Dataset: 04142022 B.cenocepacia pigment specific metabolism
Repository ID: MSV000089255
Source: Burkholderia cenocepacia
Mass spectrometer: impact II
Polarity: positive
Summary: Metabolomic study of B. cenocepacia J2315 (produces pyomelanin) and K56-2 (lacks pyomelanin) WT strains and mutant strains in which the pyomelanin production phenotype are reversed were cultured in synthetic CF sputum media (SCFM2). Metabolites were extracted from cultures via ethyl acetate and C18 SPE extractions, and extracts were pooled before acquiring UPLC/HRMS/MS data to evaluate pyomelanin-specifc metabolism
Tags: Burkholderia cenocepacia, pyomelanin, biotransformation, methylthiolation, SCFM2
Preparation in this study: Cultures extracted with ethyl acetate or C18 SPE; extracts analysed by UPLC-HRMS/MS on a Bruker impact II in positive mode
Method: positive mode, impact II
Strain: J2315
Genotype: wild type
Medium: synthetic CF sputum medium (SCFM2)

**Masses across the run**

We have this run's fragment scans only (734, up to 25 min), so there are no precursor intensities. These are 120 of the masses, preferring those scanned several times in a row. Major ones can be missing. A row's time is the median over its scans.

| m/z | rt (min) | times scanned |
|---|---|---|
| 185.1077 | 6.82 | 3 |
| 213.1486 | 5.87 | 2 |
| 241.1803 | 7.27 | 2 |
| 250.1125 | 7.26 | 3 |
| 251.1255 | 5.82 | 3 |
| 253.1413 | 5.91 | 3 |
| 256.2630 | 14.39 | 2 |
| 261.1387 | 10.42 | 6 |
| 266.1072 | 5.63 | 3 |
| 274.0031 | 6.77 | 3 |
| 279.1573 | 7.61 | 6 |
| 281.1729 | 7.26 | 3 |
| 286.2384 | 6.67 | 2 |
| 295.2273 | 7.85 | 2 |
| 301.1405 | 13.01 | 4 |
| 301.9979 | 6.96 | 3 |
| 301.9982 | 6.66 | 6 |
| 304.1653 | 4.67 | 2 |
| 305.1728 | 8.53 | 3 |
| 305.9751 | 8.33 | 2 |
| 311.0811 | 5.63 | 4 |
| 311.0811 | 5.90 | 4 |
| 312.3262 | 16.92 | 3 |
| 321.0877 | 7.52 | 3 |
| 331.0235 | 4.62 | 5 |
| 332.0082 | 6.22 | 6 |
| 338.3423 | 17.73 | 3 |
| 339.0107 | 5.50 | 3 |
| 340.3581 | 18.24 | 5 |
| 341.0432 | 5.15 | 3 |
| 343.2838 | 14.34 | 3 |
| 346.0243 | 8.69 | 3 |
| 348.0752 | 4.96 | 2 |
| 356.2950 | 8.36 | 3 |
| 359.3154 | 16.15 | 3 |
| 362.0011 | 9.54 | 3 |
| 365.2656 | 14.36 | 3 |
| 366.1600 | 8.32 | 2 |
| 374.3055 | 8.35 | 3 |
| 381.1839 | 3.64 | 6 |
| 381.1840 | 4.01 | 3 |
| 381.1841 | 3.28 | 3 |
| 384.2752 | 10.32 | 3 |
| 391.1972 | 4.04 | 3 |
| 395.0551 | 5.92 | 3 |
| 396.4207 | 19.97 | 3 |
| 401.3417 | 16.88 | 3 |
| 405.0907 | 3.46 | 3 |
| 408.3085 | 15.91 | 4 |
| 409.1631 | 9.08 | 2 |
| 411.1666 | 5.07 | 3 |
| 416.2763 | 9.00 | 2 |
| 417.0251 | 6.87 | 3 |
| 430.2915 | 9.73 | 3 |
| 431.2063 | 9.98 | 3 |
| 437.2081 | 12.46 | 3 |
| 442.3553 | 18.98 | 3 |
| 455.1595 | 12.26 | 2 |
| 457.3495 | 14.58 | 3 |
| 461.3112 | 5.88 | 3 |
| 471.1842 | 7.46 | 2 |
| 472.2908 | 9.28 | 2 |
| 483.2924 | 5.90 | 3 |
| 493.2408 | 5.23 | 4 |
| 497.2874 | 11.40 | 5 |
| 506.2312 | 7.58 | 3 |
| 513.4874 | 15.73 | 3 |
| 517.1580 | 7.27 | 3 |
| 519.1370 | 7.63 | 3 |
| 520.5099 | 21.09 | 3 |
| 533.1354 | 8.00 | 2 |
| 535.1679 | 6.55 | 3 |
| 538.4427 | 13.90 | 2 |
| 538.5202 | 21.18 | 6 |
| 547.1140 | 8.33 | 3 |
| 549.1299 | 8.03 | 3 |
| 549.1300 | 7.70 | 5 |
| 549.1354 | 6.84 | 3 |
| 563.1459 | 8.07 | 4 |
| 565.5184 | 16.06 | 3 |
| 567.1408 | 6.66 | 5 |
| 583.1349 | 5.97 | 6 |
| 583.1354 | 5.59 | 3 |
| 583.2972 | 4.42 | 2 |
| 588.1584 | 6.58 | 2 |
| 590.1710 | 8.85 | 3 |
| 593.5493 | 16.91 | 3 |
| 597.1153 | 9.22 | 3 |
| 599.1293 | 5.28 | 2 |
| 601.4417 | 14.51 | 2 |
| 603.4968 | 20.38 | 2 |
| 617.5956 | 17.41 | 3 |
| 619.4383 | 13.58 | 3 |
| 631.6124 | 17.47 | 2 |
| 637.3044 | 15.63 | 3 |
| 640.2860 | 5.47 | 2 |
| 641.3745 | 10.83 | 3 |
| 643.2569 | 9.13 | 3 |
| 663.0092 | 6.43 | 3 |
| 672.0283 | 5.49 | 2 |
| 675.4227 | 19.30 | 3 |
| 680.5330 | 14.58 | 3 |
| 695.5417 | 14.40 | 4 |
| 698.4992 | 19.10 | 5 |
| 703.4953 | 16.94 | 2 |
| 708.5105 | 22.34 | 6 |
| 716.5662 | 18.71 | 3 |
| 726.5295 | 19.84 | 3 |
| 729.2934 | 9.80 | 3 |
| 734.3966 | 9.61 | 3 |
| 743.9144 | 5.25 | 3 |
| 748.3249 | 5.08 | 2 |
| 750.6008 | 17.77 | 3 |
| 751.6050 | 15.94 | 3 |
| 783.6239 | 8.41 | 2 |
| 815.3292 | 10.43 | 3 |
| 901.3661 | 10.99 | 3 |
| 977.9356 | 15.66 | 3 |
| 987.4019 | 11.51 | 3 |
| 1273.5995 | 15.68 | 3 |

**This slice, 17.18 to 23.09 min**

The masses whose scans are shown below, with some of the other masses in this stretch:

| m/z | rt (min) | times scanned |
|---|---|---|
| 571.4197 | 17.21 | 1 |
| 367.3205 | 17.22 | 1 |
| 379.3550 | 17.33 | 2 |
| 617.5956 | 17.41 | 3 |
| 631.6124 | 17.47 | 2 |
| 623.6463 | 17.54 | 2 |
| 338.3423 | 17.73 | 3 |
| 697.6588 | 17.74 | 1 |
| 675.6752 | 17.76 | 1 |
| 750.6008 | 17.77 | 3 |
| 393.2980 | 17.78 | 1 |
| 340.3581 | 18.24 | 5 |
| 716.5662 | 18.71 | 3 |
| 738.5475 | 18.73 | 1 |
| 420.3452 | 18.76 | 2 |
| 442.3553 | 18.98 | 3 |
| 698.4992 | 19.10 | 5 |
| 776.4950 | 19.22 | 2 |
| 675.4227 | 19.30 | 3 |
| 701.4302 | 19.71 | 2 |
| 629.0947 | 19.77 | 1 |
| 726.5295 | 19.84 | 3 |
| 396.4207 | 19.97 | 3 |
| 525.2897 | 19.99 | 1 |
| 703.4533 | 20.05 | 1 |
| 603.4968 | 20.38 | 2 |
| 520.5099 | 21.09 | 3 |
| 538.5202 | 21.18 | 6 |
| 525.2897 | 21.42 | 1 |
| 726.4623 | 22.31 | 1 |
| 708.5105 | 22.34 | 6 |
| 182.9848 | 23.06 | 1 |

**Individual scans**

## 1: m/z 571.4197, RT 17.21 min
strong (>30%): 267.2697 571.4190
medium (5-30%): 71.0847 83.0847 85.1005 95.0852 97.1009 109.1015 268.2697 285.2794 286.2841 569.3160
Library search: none. Formula: undetermined. By mass alone: 109.1015 C8H13+, 97.1009 C7H13+, 95.0852 C7H11+, 85.1005 C6H13+, 71.0847 C5H11+.

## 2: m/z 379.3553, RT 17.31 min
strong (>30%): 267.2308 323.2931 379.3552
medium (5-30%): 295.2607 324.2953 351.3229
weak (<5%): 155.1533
Assigned product ions: 351.3229 C19H39N6+, 323.2931 C17H35N6+. C21H43N6+; most likely C21H42N6 as [M+H]+. No structure assigned. Estimated probability 0.86.
Possible structures for C21H42N6 [M+H]+ (probability):
- CCCCN(CC)c1nc(N(CC)CC)nc(N(CCCC)CCCC)n1 (in silico) 17%
- CCCCN(CCCC)c1nc(N(CC)CC)nc(N(CCC)CCC)n1 7%
- none of these 76%

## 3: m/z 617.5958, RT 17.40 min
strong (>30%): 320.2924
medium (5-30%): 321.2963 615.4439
Composition C38H78N2NaO2+; not identified further. Estimated probability 0.94.

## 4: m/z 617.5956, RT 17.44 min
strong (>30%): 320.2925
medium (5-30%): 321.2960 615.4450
Composition C38H78N2NaO2+; not identified further. Estimated probability 0.94.

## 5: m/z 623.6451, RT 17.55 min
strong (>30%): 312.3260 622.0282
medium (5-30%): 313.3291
Best ion formula, uncertain: C40H83N2O2+. Estimated probability 0.79.

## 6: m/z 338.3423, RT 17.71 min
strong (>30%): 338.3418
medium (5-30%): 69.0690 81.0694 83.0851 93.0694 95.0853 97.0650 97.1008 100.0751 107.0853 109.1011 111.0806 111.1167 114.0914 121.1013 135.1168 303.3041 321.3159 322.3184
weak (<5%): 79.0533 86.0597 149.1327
Peaks explained: 321.3159 C22H41O+, 97.1008 C7H13+, 95.0853 C7H11+, 83.0851 C6H11+, 81.0694 C6H9+, 69.0690 C5H9+. Composition C22H44NO+; not identified further. Estimated probability 1.00.

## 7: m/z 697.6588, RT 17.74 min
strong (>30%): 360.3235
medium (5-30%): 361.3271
Composition C44H86N2NaO2+; not identified further. Estimated probability 0.99.

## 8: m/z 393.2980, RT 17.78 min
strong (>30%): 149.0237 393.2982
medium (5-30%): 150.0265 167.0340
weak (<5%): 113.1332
C22H42NaO4+; most likely C22H42O4 as [M+Na]+. No structure assigned.

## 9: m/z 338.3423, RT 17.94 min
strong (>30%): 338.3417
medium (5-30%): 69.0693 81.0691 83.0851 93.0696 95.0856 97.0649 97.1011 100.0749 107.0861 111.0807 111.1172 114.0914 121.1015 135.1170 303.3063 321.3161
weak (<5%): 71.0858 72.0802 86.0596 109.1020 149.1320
Assigned product ions: 97.1011 C7H13+, 83.0851 C6H11+. Level 3: C22H43NO | [M+H]+ | FA 22:1 amide or isomer. The chain is known only by its carbons and double bonds. Class: fatty acid amide.

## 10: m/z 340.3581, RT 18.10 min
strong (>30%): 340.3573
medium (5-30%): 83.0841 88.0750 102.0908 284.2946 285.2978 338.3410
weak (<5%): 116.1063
Fragments: 284.2946 C18H38NO+, 88.0750 C4H10NO+. C22H46NO+; most likely C22H45NO as [M+H]+. No structure assigned. Estimated probability 0.98.
Possible structures for C22H45NO [M+H]+ (probability):
- N-butyloctadecanamide, CCCCCCCCCCCCCCCCCC(=O)NCCCC 23%
- none of these 77%

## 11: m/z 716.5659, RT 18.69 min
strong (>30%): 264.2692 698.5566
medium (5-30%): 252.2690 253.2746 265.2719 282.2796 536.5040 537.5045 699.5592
C40H78NO9+; most likely C40H77NO9 as [M+H]+. No structure assigned. Estimated probability 0.96. Likely class: Sphingolipids.

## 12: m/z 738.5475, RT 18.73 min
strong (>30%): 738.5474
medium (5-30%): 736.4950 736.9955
Comes out with scan 11, and together they fit one molecule, C40H77NO9, as [M+H]+ there and [M+Na]+ here. That would make the ion C40H77NNaO9+.

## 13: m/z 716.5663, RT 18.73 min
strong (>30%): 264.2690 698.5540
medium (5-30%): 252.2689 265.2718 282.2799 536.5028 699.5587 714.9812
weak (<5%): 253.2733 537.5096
C40H78NO9+; most likely C40H77NO9 as [M+H]+. No structure assigned. Estimated probability 0.97. Likely class: Sphingolipids.

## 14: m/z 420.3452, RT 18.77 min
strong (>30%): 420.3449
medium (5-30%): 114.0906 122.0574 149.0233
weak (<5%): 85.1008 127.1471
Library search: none. Formula: undetermined. By mass alone: 127.1471 C9H19+, 85.1008 C6H13+.

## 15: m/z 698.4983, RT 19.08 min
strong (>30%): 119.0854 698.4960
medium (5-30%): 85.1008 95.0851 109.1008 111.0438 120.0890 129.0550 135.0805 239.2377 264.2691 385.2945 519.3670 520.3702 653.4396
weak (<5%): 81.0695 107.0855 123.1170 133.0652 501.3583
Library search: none. Formula candidates: C42H68NO7+ 0.52. Top candidate: [M+H]+ of C42H67NO7. Under C42H68NO7+: fragments: 653.4396 C40H61O7+, 519.3670 C31H51O6+, 385.2945 C22H41O5+, 239.2377 C16H31O+, 135.0805 C9H11O+, 119.0854 C9H11+. Neutral losses: C2H7N to 653.4396.

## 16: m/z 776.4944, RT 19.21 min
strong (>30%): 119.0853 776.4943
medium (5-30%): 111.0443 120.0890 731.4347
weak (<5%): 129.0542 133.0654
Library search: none. Formula: undetermined. Neutral losses: C2H7N to 731.4347. By mass alone: 119.0853 C9H11+, 111.0443 C6H7O2+.

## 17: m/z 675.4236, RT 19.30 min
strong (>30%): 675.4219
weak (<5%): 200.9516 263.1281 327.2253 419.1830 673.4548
Best ion formula, uncertain: C40H60NaO7+. This ion alone may not settle the call.

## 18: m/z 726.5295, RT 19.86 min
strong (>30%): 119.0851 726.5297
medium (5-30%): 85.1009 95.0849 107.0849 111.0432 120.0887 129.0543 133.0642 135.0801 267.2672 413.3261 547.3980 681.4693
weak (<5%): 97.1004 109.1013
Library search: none. Formula candidates: C44H72NO7+ 0.59. Top candidate: [M+H]+ of C44H71NO7. Under C44H72NO7+: assigned ions: 547.3980 C33H55O6+, 413.3261 C24H45O5+, 267.2672 C18H35O+, 135.0801 C9H11O+, 119.0851 C9H11+, 95.0849 C7H11+.

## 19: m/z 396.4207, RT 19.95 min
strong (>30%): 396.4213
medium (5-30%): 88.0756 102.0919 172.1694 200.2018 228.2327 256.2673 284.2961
Fragment formulas: 284.2961 C18H38NO+, 228.2327 C14H30NO+, 200.2018 C12H26NO+, 172.1694 C10H22NO+, 102.0919 C5H12NO+, 88.0756 C4H10NO+. Tentatively N-octyloctadecanamide, CCCCCCCCCCCCCCCCCC(=O)NCCCCCCCC or a related isomer (C26H53NO, [M+H]+). Estimated probability 0.52. Likely class: Fatty Acyls.
Possible structures for C26H53NO [M+H]+ (probability):
- N-octyloctadecanamide, CCCCCCCCCCCCCCCCCC(=O)NCCCCCCCC 13%
- N-hexadecyldecanamide, CCCCCCCCCCCCCCCCNC(=O)CCCCCCCCC 12%
- 16-methyl-N-octylheptadecanamide, CCCCCCCCNC(=O)CCCCCCCCCCCCCCC(C)C 7%
- N,N-dioctyldecanamide, CCCCCCCCCC(=O)N(CCCCCCCC)CCCCCCCC 4%
- none of these 64%

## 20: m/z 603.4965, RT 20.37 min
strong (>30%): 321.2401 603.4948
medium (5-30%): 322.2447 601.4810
C36H68NaO5+; most likely C36H68O5 as [M+Na]+. No structure assigned. Estimated probability 0.86.
Possible structures for C36H68O5 [M+Na]+ (probability):
- 12-[(Z,12R)-12-hydroxyoctadec-9-enoyl]oxyoctadecanoic acid, CCCCCCC(O)CC=CCCCCCCCC(=O)OC(CCCCCC)CCCCCCCCCCC(=O)O 25%
- [(Z,12R)-12-hydroxyoctadec-9-enoyl] 12-hydroxyoctadecanoate, CCCCCCC(O)CC=CCCCCCCCC(=O)OC(=O)CCCCCCCCCCC(O)CCCCCC 7%
- none of these 68%

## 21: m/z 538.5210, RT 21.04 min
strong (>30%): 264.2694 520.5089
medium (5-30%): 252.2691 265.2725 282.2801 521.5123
Assigned ions: 520.5089 C34H66NO2+, 282.2801 C18H36NO+, 264.2694 C18H34N+, 252.2691 C17H34N+. Fragments are those of a ceramide. Mass fits Cer 18:1;O2/16:0, C34H67NO3, as [M+H]+.

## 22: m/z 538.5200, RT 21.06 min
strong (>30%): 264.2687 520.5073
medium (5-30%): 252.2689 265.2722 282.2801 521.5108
Assigned product ions: 520.5073 C34H66NO2+, 282.2801 C18H36NO+, 264.2687 C18H34N+. The fragments point to ceramide: Cer 18:1;O2/16:0, C34H67NO3, [M+H]+.

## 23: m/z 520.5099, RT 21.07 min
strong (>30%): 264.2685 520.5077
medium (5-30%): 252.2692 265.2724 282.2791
Assigned ions: 282.2791 C18H36NO+, 264.2685 C18H34N+, 252.2692 C17H34N+. Composition C34H66NO2+; not identified further. Estimated probability 1.00. Likely class: Sphingolipids.

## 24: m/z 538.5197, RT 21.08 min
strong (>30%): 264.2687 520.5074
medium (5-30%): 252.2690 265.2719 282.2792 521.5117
Fragment formulas: 520.5074 C34H66NO2+, 282.2792 C18H36NO+, 264.2687 C18H34N+. [M+H]+ of Cer 18:1;O2/16:0, C34H67NO3 (rule-based lipid annotation).

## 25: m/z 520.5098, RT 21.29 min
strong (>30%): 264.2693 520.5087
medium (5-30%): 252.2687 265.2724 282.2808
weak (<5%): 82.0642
Fragments: 264.2693 C18H34N+, 252.2687 C17H34N+, 82.0642 C5H8N+. Composition C34H66NO2+; not identified further. Estimated probability 1.00. Likely class: Sphingolipids.

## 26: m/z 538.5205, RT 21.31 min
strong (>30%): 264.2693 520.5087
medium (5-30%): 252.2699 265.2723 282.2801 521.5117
Fragments: 520.5087 C34H66NO2+, 282.2801 C18H36NO+, 264.2693 C18H34N+. The fragments point to ceramide: Cer 18:1;O2/16:0, C34H67NO3, [M+H]+.

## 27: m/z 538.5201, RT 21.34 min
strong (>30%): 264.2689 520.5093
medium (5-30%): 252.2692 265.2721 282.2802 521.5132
Level 3: Cer 18:1;O2/16:0 | C34H67NO3 | [M+H]+.

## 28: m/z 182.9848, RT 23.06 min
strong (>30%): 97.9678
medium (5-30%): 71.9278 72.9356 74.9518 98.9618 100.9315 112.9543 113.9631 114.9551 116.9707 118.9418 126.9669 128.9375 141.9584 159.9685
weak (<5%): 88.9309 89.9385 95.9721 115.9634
Likely inorganic or metal-containing ion. Estimated probability 0.80.

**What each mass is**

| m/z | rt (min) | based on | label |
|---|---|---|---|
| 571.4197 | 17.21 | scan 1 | no label |
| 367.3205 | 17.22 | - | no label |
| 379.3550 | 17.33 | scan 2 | probably C21H42N6 [M+H]+ |
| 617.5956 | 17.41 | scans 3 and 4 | C38H78N2NaO2+ |
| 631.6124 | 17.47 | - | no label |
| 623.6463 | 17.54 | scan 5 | tentatively C40H83N2O2+ |
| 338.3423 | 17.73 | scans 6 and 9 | tentatively FA 22:1 amide or an isomer, C22H43NO [M+H]+, usually a lab contaminant |
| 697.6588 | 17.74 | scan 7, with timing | probably [2M+Na]+ of the molecule that gives 338.3423 (tentatively FA 22:1 amide or an isomer), usually a lab contaminant |
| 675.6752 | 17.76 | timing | probably [2M+H]+ of the molecule that gives 338.3423 (tentatively FA 22:1 amide or an isomer), usually a lab contaminant |
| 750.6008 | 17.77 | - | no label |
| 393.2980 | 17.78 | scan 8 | probably C22H42O4 [M+Na]+ |
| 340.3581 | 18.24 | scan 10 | probably C22H45NO [M+H]+ |
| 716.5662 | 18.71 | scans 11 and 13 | probably C40H77NO9 [M+H]+ |
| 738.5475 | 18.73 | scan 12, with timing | probably [M+Na]+ of the molecule that gives 716.5662 (C40H77NO9) |
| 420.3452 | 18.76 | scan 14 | no label |
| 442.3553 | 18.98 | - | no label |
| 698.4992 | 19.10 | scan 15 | no label |
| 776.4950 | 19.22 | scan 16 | no label |
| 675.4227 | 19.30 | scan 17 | tentatively C40H60NaO7+ |
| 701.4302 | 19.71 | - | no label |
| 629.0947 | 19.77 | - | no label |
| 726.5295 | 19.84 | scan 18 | no label |
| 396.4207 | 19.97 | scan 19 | tentatively N-octyloctadecanamide or an isomer, C26H53NO [M+H]+, usually a lab contaminant |
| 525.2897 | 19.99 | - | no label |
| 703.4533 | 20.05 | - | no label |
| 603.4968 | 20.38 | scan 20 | probably C36H68O5 [M+Na]+ |
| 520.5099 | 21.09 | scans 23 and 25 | C34H66NO2+ |
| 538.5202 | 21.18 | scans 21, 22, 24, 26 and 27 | Cer 18:1;O2/16:0, C34H67NO3 [M+H]+ |
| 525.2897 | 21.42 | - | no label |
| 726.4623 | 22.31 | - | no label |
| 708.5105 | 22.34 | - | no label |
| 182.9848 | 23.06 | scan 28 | probably an inorganic or metal-containing ion |

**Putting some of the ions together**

- At 17.73 min, 3 masses probably come from one molecule, tentatively FA 22:1 amide or an isomer (C22H43NO), usually a lab contaminant: 338.3423 [M+H]+, 675.6752 [2M+H]+ and 697.6588 [2M+Na]+.
- At 18.71 min, 2 masses probably come from one molecule, C40H77NO9: 716.5662 [M+H]+ and 738.5475 [M+Na]+.